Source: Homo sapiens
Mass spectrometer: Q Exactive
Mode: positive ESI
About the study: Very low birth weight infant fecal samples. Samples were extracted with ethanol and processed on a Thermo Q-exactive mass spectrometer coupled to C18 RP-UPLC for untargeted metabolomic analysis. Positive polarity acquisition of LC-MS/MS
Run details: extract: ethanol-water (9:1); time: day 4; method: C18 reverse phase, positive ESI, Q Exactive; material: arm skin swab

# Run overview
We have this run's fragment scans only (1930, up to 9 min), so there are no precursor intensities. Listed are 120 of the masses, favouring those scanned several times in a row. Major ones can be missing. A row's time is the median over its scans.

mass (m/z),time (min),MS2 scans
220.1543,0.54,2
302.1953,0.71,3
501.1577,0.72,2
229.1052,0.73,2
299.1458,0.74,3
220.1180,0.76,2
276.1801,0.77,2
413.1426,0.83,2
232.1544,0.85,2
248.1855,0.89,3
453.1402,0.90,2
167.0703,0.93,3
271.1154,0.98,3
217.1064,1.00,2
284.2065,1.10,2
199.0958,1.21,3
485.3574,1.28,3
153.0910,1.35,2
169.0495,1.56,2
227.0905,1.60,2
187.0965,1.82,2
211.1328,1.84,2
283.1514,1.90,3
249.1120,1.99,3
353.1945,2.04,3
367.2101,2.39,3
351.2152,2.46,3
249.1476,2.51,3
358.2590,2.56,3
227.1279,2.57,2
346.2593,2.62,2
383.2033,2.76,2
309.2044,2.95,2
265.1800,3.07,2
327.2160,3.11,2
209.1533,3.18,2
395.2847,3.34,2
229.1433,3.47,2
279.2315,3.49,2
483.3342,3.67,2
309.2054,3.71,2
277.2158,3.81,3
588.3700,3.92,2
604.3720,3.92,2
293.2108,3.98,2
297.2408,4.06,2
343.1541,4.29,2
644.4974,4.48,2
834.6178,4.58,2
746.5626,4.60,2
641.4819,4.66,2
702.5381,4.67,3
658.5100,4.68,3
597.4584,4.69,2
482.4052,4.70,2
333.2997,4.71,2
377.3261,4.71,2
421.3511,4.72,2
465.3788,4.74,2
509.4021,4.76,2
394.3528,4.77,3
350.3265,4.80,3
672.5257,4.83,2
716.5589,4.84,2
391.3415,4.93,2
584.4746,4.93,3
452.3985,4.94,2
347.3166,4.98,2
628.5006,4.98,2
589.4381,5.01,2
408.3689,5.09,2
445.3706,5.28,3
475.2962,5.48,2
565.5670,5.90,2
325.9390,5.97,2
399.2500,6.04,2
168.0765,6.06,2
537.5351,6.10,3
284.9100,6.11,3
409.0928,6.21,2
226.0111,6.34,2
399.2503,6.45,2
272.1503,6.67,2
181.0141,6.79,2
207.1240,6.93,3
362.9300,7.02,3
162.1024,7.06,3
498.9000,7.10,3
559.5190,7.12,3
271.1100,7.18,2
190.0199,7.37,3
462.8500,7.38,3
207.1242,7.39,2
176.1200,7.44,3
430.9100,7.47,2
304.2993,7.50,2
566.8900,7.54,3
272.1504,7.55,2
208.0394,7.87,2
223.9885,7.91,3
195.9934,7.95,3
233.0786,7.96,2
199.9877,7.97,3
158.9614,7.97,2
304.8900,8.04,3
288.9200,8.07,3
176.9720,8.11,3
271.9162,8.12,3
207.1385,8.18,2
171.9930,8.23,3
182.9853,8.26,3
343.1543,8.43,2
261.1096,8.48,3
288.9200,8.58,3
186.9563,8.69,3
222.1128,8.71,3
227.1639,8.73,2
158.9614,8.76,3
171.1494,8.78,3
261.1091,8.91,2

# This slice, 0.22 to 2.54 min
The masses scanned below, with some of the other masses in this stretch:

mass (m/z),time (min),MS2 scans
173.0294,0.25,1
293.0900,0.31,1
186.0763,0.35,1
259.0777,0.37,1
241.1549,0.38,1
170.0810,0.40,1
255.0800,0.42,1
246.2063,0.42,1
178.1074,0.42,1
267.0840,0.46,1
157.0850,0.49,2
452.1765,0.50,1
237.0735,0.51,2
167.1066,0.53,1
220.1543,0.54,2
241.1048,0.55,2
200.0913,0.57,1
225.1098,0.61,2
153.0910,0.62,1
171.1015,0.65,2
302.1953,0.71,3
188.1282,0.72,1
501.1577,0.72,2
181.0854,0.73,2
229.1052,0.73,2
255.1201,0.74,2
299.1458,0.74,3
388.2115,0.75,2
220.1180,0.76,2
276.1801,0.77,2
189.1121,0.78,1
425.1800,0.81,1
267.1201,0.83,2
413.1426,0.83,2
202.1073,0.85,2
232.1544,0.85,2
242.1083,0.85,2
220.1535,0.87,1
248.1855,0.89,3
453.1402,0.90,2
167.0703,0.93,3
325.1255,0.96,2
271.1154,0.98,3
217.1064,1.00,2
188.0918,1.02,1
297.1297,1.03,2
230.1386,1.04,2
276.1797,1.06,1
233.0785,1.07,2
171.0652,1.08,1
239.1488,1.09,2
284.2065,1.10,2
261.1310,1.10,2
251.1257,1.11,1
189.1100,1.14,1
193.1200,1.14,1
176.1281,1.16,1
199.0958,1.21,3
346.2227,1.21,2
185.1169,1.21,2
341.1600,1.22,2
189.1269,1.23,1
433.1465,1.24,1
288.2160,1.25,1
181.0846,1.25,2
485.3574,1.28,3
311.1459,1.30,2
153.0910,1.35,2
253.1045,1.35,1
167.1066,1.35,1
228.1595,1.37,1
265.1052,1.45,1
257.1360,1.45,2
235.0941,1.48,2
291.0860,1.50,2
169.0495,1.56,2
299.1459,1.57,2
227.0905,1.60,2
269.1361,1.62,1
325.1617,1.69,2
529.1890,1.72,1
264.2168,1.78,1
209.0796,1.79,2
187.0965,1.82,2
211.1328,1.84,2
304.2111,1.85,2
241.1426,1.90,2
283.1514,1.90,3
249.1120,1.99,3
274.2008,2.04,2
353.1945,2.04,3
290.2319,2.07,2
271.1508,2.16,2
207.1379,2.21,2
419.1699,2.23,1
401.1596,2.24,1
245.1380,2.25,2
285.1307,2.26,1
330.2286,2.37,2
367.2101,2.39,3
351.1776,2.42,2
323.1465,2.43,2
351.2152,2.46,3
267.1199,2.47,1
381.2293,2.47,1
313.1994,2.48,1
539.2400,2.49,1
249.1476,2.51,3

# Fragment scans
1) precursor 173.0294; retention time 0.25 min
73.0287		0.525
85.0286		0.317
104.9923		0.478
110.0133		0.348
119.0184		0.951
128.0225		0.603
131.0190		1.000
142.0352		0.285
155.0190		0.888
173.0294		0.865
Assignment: Mass differences fit H2O to 155.0190, C2H2O to 131.0190. No confident formula. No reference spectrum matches.

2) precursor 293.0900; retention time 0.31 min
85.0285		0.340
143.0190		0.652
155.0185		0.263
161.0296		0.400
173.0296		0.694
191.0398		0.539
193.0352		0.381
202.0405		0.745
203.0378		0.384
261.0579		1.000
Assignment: By mass alone: 85.0285 C4H5O2+. No confident formula. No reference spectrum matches.

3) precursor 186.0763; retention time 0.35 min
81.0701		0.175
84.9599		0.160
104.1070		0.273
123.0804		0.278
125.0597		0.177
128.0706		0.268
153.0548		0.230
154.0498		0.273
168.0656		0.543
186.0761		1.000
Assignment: Ion formula C8H12NO4+; adduct and structure open.
Annotated peaks: 186.0761 = C8H12NO4+ (precursor) | 168.0656 = C8H10NO3+ | 154.0498 = C7H8NO3+ | 128.0706 = C6H10NO2+ | 125.0597 = C7H9O2+ | 81.0701 = C6H9+

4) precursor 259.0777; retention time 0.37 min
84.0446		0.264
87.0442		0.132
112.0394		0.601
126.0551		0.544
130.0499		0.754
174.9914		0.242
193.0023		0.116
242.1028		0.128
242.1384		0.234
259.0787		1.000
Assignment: By mass alone: 87.0442 C4H7O2+. Formula candidates: C7H19N2O4S2+, score 0.08. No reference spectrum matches.

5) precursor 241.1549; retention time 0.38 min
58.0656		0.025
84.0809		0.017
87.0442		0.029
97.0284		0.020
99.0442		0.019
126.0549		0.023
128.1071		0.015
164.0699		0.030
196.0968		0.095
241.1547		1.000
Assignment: Tentative composition C12H21N2O3+.
Annotated peaks: 241.1547 = C12H21N2O3+ (precursor) | 196.0968 = C10H14NO3+ | 164.0699 = C9H10NO2+ | 128.1071 = C7H14NO+ | 126.0549 = C6H8NO2+ | 99.0442 = C5H7O2+ | 97.0284 = C5H5O2+ | 87.0442 = C4H7O2+ | 84.0809 = C5H10N+ | 58.0656 = C3H8N+

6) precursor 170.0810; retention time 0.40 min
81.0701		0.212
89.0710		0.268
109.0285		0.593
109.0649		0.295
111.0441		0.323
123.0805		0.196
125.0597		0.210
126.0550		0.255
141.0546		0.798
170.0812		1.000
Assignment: Ion formula C8H12NO3+; adduct and structure open.
Annotated peaks: 170.0812 = C8H12NO3+ (precursor) | 141.0546 = C7H9O3+ | 126.0550 = C6H8NO2+ | 125.0597 = C7H9O2+ | 111.0441 = C6H7O2+ | 109.0649 = C7H9O+ | 109.0285 = C6H5O2+ | 81.0701 = C6H9+

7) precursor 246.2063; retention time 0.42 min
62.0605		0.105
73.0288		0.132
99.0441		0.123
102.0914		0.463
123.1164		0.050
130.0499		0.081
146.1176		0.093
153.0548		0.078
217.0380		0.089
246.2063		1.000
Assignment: Ion formula C13H28NO3+; adduct and structure open.
Annotated peaks: 246.2063 = C13H28NO3+ (precursor) | 123.1164 = C9H15+ | 99.0441 = C5H7O2+ | 73.0288 = C3H5O2+

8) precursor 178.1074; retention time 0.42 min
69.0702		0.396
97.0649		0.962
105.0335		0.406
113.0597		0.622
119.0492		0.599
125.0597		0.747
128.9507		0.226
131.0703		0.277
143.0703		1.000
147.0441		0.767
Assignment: Ion C7H16NO4+, likely [M+NH4]+ of C7H12O4; structure open.
Annotated peaks: 143.0703 = C7H11O3+ | 131.0703 = C6H11O3+ | 125.0597 = C7H9O2+ | 113.0597 = C6H9O2+ | 97.0649 = C6H9O+ | 69.0702 = C5H9+

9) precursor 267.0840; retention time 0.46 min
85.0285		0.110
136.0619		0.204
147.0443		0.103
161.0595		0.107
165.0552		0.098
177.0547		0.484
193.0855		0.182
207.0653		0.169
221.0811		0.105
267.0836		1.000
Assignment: Ion formula C11H16NaO6+; adduct and structure open. Another ion of the same compound would help confirm this.
Annotated peaks: 267.0836 = C11H16NaO6+ (precursor) | 207.0653 = C11H11O4+ | 193.0855 = C11H13O3+ | 177.0547 = C10H9O3+ | 165.0552 = C9H9O3+ | 161.0595 = C10H9O2+ | 147.0443 = C9H7O2+ | 85.0285 = C4H5O2+

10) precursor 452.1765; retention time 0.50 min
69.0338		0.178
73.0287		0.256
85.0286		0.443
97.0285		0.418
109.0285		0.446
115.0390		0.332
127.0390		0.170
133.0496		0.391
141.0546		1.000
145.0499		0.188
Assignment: Ion C18H30NO12+, likely [M+NH4]+ of C18H26O12; structure open. Class: Organooxygen compounds.
Annotated peaks: 145.0499 = C6H9O4+ | 141.0546 = C7H9O3+ | 133.0496 = C5H9O4+ | 127.0390 = C6H7O3+ | 115.0390 = C5H7O3+ | 109.0285 = C6H5O2+ | 97.0285 = C5H5O2+ | 85.0286 = C4H5O2+ | 73.0287 = C3H5O2+ | 69.0338 = C4H5O+

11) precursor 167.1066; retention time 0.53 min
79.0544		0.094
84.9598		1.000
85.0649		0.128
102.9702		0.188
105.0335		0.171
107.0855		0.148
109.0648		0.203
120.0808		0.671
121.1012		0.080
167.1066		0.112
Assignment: Mass differences fit C2H4O2 to 107.0855. By mass alone: 120.0808 C8H10N+, 107.0855 C8H11+, 79.0544 C6H7+. Possible markers: 120.0808 (phenylalanine immonium). No confident formula. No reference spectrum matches.

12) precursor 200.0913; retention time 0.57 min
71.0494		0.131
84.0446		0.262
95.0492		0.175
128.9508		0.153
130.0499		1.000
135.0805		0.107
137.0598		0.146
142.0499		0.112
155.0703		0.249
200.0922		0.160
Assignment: Ion formula C9H14NO4+; adduct and structure open.
Ranked candidates for C9H13NO4 [M+H]+: 0.20 5-oxo-1-(3-oxobutyl)pyrrolidine-2-carboxylic acid, CC(=O)CCN1C(=O)CCC1C(=O)O | 0.04 1-butanoyl-5-oxopyrrolidine-2-carboxylic acid, CCCC(=O)N1C(=O)CCC1C(=O)O | 0.03 O=C1CCC(C(=O)OCC=CCO)N1 (in silico) | 0.73 something else
Annotated peaks: 200.0922 = C9H14NO4+ (precursor) | 155.0703 = C8H11O3+ | 142.0499 = C6H8NO3+ | 137.0598 = C8H9O2+ | 130.0499 = C5H8NO3+ | 95.0492 = C6H7O+ | 84.0446 = C4H6NO+ | 71.0494 = C4H7O+

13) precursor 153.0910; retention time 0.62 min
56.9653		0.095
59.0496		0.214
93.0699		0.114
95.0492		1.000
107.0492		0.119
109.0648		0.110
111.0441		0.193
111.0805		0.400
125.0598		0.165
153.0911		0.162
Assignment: Ion formula C9H13O2+; adduct and structure open.
Annotated peaks: 153.0911 = C9H13O2+ (precursor) | 125.0598 = C7H9O2+ | 111.0805 = C7H11O+ | 111.0441 = C6H7O2+ | 109.0648 = C7H9O+ | 107.0492 = C7H7O+ | 95.0492 = C6H7O+ | 93.0699 = C7H9+ | 59.0496 = C3H7O+

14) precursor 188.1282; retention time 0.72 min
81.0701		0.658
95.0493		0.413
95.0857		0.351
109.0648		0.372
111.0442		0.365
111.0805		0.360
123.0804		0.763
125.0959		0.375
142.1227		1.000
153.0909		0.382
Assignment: Ion formula C9H18NO3+; adduct and structure open.
Annotated peaks: 153.0909 = C9H13O2+ | 111.0805 = C7H11O+ | 111.0442 = C6H7O2+ | 109.0648 = C7H9O+ | 95.0857 = C7H11+ | 95.0493 = C6H7O+ | 81.0701 = C6H9+

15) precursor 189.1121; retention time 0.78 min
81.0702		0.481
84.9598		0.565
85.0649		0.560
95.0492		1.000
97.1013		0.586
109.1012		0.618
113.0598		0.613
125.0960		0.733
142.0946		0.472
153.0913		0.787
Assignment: Ion formula C9H17O4+; adduct and structure open.
Annotated peaks: 153.0913 = C9H13O2+ | 113.0598 = C6H9O2+ | 109.1012 = C8H13+ | 97.1013 = C7H13+ | 95.0492 = C6H7O+ | 85.0649 = C5H9O+ | 81.0702 = C6H9+

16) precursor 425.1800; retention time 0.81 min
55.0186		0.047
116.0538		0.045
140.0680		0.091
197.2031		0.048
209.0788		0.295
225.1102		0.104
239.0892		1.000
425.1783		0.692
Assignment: Tentative composition C19H30NaO9+. Another ion of the same compound would help confirm this.
Annotated peaks: 425.1783 = C19H30NaO9+ (precursor) | 239.0892 = C10H16NaO5+ | 225.1102 = C10H18NaO4+ | 209.0788 = C9H14NaO4+ | 55.0186 = C3H3O+

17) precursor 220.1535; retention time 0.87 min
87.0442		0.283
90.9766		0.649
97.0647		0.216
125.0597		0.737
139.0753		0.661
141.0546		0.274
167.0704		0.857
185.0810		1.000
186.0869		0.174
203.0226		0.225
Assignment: Ion formula C10H22NO4+; adduct and structure open. A better scan would help confirm this. Some main peaks are unassigned, so the spectrum may be mixed.

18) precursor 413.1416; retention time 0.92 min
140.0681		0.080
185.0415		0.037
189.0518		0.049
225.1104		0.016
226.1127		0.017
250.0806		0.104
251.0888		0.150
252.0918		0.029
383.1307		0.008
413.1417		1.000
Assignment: Ion C17H26NaO10+, likely [M+Na]+ of C17H26O10; structure open.
Ranked candidates for C17H26O10 [M+Na]+: 0.48 COc1cc(CC(O)CO)cc(OC)c1OC1OC(CO)C(O)C(O)C1O | 0.52 something else
Annotated peaks: 413.1417 = C17H26NaO10+ (precursor) | 383.1307 = C16H24NaO9+ | 251.0888 = C11H16NaO5+ | 250.0806 = C11H15NaO5+• | 225.1104 = C10H18NaO4+ | 189.0518 = C9H10NaO3+ | 185.0415 = C6H10NaO5+

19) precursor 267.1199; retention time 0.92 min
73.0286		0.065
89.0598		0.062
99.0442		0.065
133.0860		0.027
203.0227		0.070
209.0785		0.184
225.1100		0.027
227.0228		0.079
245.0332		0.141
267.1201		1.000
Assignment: Ion C12H20NaO5+, likely [M+Na]+ of C12H20O5; structure open.
Annotated peaks: 267.1201 = C12H20NaO5+ (precursor) | 225.1100 = C10H18NaO4+ | 209.0785 = C9H14NaO4+ | 133.0860 = C6H13O3+ | 99.0442 = C5H7O2+ | 89.0598 = C4H9O2+ | 73.0286 = C3H5O2+

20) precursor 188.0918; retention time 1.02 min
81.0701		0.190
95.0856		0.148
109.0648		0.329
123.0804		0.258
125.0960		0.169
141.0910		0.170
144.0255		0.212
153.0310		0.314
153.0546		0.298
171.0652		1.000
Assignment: Ion C8H14NO4+, likely [M+NH4]+ of C8H10O4; structure open.
Annotated peaks: 171.0652 = C8H11O4+ | 153.0546 = C8H9O3+ | 109.0648 = C7H9O+ | 95.0856 = C7H11+ | 81.0701 = C6H9+

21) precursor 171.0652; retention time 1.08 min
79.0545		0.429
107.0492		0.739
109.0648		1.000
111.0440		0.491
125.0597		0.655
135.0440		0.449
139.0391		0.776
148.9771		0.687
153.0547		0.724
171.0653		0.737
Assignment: Comes out with scan 20, and the two masses fit one molecule, C8H10O4, as [M+NH4]+ there and [M+H]+ here. So this ion is probably C8H11O4+.
Annotated peaks: 171.0653 = C8H11O4+ (precursor) | 153.0547 = C8H9O3+ | 139.0391 = C7H7O3+ | 135.0440 = C8H7O2+ | 125.0597 = C7H9O2+ | 111.0440 = C6H7O2+ | 109.0648 = C7H9O+ | 107.0492 = C7H7O+ | 79.0545 = C6H7+

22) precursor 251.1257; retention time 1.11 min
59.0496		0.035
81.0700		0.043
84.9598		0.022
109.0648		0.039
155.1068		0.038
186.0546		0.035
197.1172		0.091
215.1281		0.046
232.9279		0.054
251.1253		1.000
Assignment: Ion C12H20NaO4+, likely [M+Na]+ of C12H20O4; structure open. Another ion of the same compound would help confirm this.
Annotated peaks: 251.1253 = C12H20NaO4+ (precursor) | 215.1281 = C11H19O4+ | 197.1172 = C11H17O3+ | 155.1068 = C9H15O2+ | 109.0648 = C7H9O+ | 81.0700 = C6H9+ | 59.0496 = C3H7O+

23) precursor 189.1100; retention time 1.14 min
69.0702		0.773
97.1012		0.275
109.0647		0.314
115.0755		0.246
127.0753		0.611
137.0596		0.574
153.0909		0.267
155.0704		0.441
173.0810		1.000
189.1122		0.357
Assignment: No confident formula. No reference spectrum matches.

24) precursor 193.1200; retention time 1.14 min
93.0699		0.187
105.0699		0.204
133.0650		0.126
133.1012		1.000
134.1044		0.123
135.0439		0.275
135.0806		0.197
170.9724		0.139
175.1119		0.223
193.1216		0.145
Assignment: Ion C12H17O2+, likely [M+H]+ of C12H16O2; structure open.
Annotated peaks: 193.1216 = C12H17O2+ (precursor) | 175.1119 = C12H15O+ | 135.0806 = C9H11O+ | 135.0439 = C8H7O2+ | 133.1012 = C10H13+ | 133.0650 = C9H9O+ | 105.0699 = C8H9+ | 93.0699 = C7H9+

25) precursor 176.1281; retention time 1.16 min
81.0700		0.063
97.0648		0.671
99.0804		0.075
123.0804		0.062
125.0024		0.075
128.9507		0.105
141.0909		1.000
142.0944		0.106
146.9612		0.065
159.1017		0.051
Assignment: Ion C8H18NO3+, likely [M+NH4]+ of C8H14O3; structure open.
Ranked candidates for C8H14O3 [M+NH4]+: 0.05 5-ethyl-5-[(1R)-1-hydroxyethyl]oxolan-2-one, CCC1(C(C)O)CCC(=O)O1 | 0.05 4-ethyl-5-oxohexanoic acid, CCC(CCC(=O)O)C(C)=O | 0.04 6-(1-hydroxyethyl)-5-methyloxan-2-one, CC(O)C1OC(=O)CCC1C | 0.86 something else
Annotated peaks: 159.1017 = C8H15O3+ | 141.0909 = C8H13O2+ | 99.0804 = C6H11O+ | 97.0648 = C6H9O+ | 81.0700 = C6H9+

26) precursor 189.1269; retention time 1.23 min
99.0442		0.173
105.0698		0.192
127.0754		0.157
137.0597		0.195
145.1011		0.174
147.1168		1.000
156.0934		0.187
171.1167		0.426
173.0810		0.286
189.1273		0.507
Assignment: Tentative composition C13H17O+.
Annotated peaks: 189.1273 = C13H17O+ (precursor) | 171.1167 = C13H15+ | 156.0934 = C12H12+• | 147.1168 = C11H15+ | 145.1011 = C11H13+ | 105.0698 = C8H9+

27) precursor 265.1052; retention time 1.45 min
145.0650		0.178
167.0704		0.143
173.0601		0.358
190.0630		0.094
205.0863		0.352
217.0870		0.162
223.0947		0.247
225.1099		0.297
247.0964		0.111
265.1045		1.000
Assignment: Mass differences fit C2H2O to 223.0947. Formula candidates: C12H18NaO5+, score 0.08. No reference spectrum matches.

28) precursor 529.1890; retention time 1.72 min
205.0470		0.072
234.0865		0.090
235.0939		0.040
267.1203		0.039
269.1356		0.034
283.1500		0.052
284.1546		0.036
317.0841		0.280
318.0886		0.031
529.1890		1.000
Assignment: Ion C22H34NaO13+, likely [M+Na]+ of C22H34O13; structure open.
Annotated peaks: 529.1890 = C22H34NaO13+ (precursor) | 317.0841 = C11H18NaO9+ | 269.1356 = C12H22NaO5+ | 267.1203 = C12H20NaO5+ | 235.0939 = C11H16NaO4+ | 234.0865 = C11H15NaO4+• | 205.0470 = C9H10NaO4+

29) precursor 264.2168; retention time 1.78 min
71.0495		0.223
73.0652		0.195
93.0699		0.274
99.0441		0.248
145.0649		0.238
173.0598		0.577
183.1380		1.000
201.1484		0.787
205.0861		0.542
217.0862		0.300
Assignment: Ion C13H30NO4+, likely [M+NH4]+ of C13H26O4; structure open.
Annotated peaks: 201.1484 = C11H21O3+ | 183.1380 = C11H19O2+ | 99.0441 = C5H7O2+ | 93.0699 = C7H9+ | 73.0652 = C4H9O+ | 71.0495 = C4H7O+

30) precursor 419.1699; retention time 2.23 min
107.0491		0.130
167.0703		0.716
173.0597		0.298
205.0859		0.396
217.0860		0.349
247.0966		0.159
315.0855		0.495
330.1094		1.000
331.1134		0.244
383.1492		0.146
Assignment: C22H26O8, [M+H]+: syringaresinol or an isomer (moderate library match). COc1cc(C2OCC3C(c4cc(OC)c(O)c(OC)c4)OCC23)cc(OC)c1O. (Furanoid lignans).
Annotated peaks: 330.1094 = C18H18O6+• | 315.0855 = C17H15O6+ | 247.0966 = C14H15O4+ | 217.0860 = C13H13O3+ | 205.0859 = C12H13O3+ | 173.0597 = C11H9O2+ | 167.0703 = C9H11O3+ | 107.0491 = C7H7O+

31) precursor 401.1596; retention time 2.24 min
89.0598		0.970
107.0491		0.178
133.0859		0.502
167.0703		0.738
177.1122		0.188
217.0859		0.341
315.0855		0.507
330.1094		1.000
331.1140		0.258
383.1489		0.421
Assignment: Comes out with scan 30, and together they fit one molecule, C22H26O8, as [M+H]+ there and [M+H-H2O]+ here. Going by this scan only: Reads as calcium adduct ion (CaC16H29N2O7+).

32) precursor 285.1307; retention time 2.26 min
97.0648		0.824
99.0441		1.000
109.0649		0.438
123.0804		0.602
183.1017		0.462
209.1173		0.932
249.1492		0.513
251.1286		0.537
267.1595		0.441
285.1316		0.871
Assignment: Likely the lipid MG 9:1;O2 (C12H22O6, [M+Na]+). Another ion of the same compound would help confirm this.
Annotated peaks: 285.1316 = C12H22NaO6+ (precursor) | 209.1173 = C12H17O3+ | 183.1017 = C10H15O3+ | 109.0649 = C7H9O+ | 99.0441 = C5H7O2+ | 97.0648 = C6H9O+

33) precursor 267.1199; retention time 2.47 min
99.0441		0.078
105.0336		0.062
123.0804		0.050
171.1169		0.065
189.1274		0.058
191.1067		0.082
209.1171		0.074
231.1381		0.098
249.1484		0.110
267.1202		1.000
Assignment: Ion C12H20NaO5+, likely [M+Na]+ of C12H20O5; structure open.
Annotated peaks: 267.1202 = C12H20NaO5+ (precursor) | 209.1171 = C12H17O3+ | 191.1067 = C12H15O2+ | 105.0336 = C7H5O+ | 99.0441 = C5H7O2+

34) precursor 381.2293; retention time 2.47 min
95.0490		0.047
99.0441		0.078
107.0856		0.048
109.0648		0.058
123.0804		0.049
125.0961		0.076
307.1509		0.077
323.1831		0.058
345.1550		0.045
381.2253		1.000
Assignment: Tentative composition C21H33O6+.
Annotated peaks: 381.2253 = C21H33O6+ (precursor) | 109.0648 = C7H9O+ | 107.0856 = C8H11+ | 99.0441 = C5H7O2+ | 95.0490 = C6H7O+

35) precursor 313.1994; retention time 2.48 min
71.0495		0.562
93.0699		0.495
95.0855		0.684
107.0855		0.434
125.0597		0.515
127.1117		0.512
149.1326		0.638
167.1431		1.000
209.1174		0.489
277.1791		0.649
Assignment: Ion C17H29O5+, likely [M+H]+ of C17H28O5; structure open.
Annotated peaks: 277.1791 = C17H25O3+ | 209.1174 = C12H17O3+ | 167.1431 = C11H19O+ | 149.1326 = C11H17+ | 127.1117 = C8H15O+ | 125.0597 = C7H9O2+ | 107.0855 = C8H11+ | 95.0855 = C7H11+ | 93.0699 = C7H9+ | 71.0495 = C4H7O+

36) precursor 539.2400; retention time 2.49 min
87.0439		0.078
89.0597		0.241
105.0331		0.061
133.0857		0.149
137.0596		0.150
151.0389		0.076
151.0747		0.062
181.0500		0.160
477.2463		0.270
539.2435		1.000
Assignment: By mass alone: 89.0597 C4H9O2+, 87.0439 C4H7O2+. Possible markers: 89.0597 (polyethylene glycol unit). Formula candidates: C27H40O9P+, score 0.14. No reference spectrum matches.

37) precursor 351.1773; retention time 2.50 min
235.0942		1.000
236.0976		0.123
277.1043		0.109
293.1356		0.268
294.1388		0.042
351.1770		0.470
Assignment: Ion C17H28NaO6+, likely [M+Na]+ of C17H28O6; structure open.
Annotated peaks: 351.1770 = C17H28NaO6+ (precursor) | 293.1356 = C14H22NaO5+ | 277.1043 = C13H18NaO5+ | 235.0942 = C11H16NaO4+

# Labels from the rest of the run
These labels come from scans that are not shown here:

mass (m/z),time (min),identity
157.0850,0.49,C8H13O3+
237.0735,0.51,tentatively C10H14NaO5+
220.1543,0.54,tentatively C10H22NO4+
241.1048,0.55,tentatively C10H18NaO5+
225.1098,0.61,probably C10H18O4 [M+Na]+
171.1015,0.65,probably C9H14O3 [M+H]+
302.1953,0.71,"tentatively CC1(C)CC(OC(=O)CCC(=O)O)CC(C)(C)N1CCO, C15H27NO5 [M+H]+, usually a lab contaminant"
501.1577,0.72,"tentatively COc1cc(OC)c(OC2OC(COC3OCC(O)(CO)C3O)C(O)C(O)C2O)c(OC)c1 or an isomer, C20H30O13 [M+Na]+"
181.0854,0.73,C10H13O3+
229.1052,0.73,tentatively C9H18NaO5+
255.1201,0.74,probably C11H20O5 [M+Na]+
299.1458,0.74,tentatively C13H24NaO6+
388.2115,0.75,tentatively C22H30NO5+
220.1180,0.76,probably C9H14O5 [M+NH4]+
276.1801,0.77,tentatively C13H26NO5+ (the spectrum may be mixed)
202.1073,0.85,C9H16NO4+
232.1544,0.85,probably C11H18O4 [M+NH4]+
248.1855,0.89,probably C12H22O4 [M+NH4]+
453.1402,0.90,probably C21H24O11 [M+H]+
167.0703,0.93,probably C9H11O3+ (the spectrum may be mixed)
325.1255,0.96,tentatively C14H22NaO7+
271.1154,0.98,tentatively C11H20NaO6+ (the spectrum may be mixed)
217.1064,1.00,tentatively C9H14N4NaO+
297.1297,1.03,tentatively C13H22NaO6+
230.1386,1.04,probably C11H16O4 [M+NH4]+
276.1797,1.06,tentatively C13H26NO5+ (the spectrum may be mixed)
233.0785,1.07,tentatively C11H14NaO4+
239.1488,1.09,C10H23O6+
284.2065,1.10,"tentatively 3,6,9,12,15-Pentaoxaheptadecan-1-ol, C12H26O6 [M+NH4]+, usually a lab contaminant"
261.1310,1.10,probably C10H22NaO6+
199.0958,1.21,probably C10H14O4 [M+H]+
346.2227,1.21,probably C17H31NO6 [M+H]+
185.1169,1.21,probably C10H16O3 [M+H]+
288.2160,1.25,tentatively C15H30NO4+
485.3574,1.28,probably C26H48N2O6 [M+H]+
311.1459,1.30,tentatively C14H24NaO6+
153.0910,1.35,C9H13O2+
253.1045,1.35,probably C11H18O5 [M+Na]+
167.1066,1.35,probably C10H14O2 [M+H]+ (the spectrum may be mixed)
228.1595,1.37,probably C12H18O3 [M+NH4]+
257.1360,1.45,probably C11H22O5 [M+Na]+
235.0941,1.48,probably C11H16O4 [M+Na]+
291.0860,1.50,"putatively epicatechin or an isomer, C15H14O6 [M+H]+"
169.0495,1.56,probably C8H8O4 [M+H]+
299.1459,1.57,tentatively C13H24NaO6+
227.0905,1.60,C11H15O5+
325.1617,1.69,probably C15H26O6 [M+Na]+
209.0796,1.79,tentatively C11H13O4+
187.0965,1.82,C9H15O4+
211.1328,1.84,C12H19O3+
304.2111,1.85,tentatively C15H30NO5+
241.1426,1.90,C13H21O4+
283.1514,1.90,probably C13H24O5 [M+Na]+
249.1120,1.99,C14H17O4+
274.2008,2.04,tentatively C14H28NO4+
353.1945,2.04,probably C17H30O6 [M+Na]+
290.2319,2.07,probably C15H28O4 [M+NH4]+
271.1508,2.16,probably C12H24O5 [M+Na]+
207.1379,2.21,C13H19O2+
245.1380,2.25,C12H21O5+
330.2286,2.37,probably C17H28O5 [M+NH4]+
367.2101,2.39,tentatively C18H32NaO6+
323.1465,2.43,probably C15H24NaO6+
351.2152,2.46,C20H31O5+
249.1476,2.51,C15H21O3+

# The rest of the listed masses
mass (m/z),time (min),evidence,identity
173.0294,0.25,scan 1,unknown
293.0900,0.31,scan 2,unknown
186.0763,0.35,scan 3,C8H12NO4+
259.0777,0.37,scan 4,unknown
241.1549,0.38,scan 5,tentatively C12H21N2O3+
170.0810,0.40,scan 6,C8H12NO3+
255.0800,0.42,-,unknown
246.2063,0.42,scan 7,C13H28NO3+
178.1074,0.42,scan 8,probably C7H12O4 [M+NH4]+
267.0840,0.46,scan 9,probably C11H16NaO6+
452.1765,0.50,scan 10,probably C18H26O12 [M+NH4]+
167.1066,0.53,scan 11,unknown
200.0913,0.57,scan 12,C9H14NO4+
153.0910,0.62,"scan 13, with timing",probably [M+H-H2O]+ of the molecule that gives 171.1015 (C9H14O3)
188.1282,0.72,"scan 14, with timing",probably [M+NH4]+ of the molecule that gives 171.1015 (C9H14O3)
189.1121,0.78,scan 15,C9H17O4+
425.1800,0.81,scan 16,tentatively C19H30NaO9+
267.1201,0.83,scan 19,probably C12H20O5 [M+Na]+
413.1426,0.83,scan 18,probably C17H26O10 [M+Na]+
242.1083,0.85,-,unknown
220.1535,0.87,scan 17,probably C10H22NO4+ (the spectrum may be mixed)
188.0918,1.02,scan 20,probably C8H10O4 [M+NH4]+
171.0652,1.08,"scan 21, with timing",probably [M+H]+ of the molecule that gives 188.0918 (C8H10O4)
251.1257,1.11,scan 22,probably C12H20O4 [M+Na]+
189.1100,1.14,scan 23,unknown
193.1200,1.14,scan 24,probably C12H16O2 [M+H]+
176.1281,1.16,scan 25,probably C8H14O3 [M+NH4]+
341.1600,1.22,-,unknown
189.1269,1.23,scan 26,tentatively C13H17O+
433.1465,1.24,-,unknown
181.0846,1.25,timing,probably [M+H-H2O]+ of the molecule that gives 199.0958 (C10H14O4)
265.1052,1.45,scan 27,unknown
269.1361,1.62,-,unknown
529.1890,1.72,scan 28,probably C22H34O13 [M+Na]+
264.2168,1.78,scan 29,probably C13H26O4 [M+NH4]+
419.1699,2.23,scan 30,"tentatively syringaresinol or an isomer, C22H26O8 [M+H]+"
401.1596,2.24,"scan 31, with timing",probably [M+H-H2O]+ of the molecule that gives 419.1699 (tentatively syringaresinol or an isomer)
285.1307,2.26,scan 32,"likely MG 9:1;O2, C12H22O6 [M+Na]+"
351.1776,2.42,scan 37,probably C17H28O6 [M+Na]+
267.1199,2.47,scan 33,probably C12H20O5 [M+Na]+
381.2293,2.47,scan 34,tentatively C21H33O6+
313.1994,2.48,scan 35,probably C17H28O5 [M+H]+
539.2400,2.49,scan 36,unknown

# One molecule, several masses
- At 0.65 min, 3 masses probably come from one molecule, C9H14O3: 171.1015 [M+H]+, 188.1282 [M+NH4]+ and 153.0910 [M+H-H2O]+.
- At 1.02 min, 2 masses probably come from one molecule, C8H10O4: 188.0918 [M+NH4]+ and 171.0652 [M+H]+.
- At 1.21 min, 2 masses probably come from one molecule, C10H14O4: 199.0958 [M+H]+ and 181.0846 [M+H-H2O]+.
- At 2.23 min, 2 masses probably come from one molecule, tentatively syringaresinol or an isomer (C22H26O8): 419.1699 [M+H]+ and 401.1596 [M+H-H2O]+.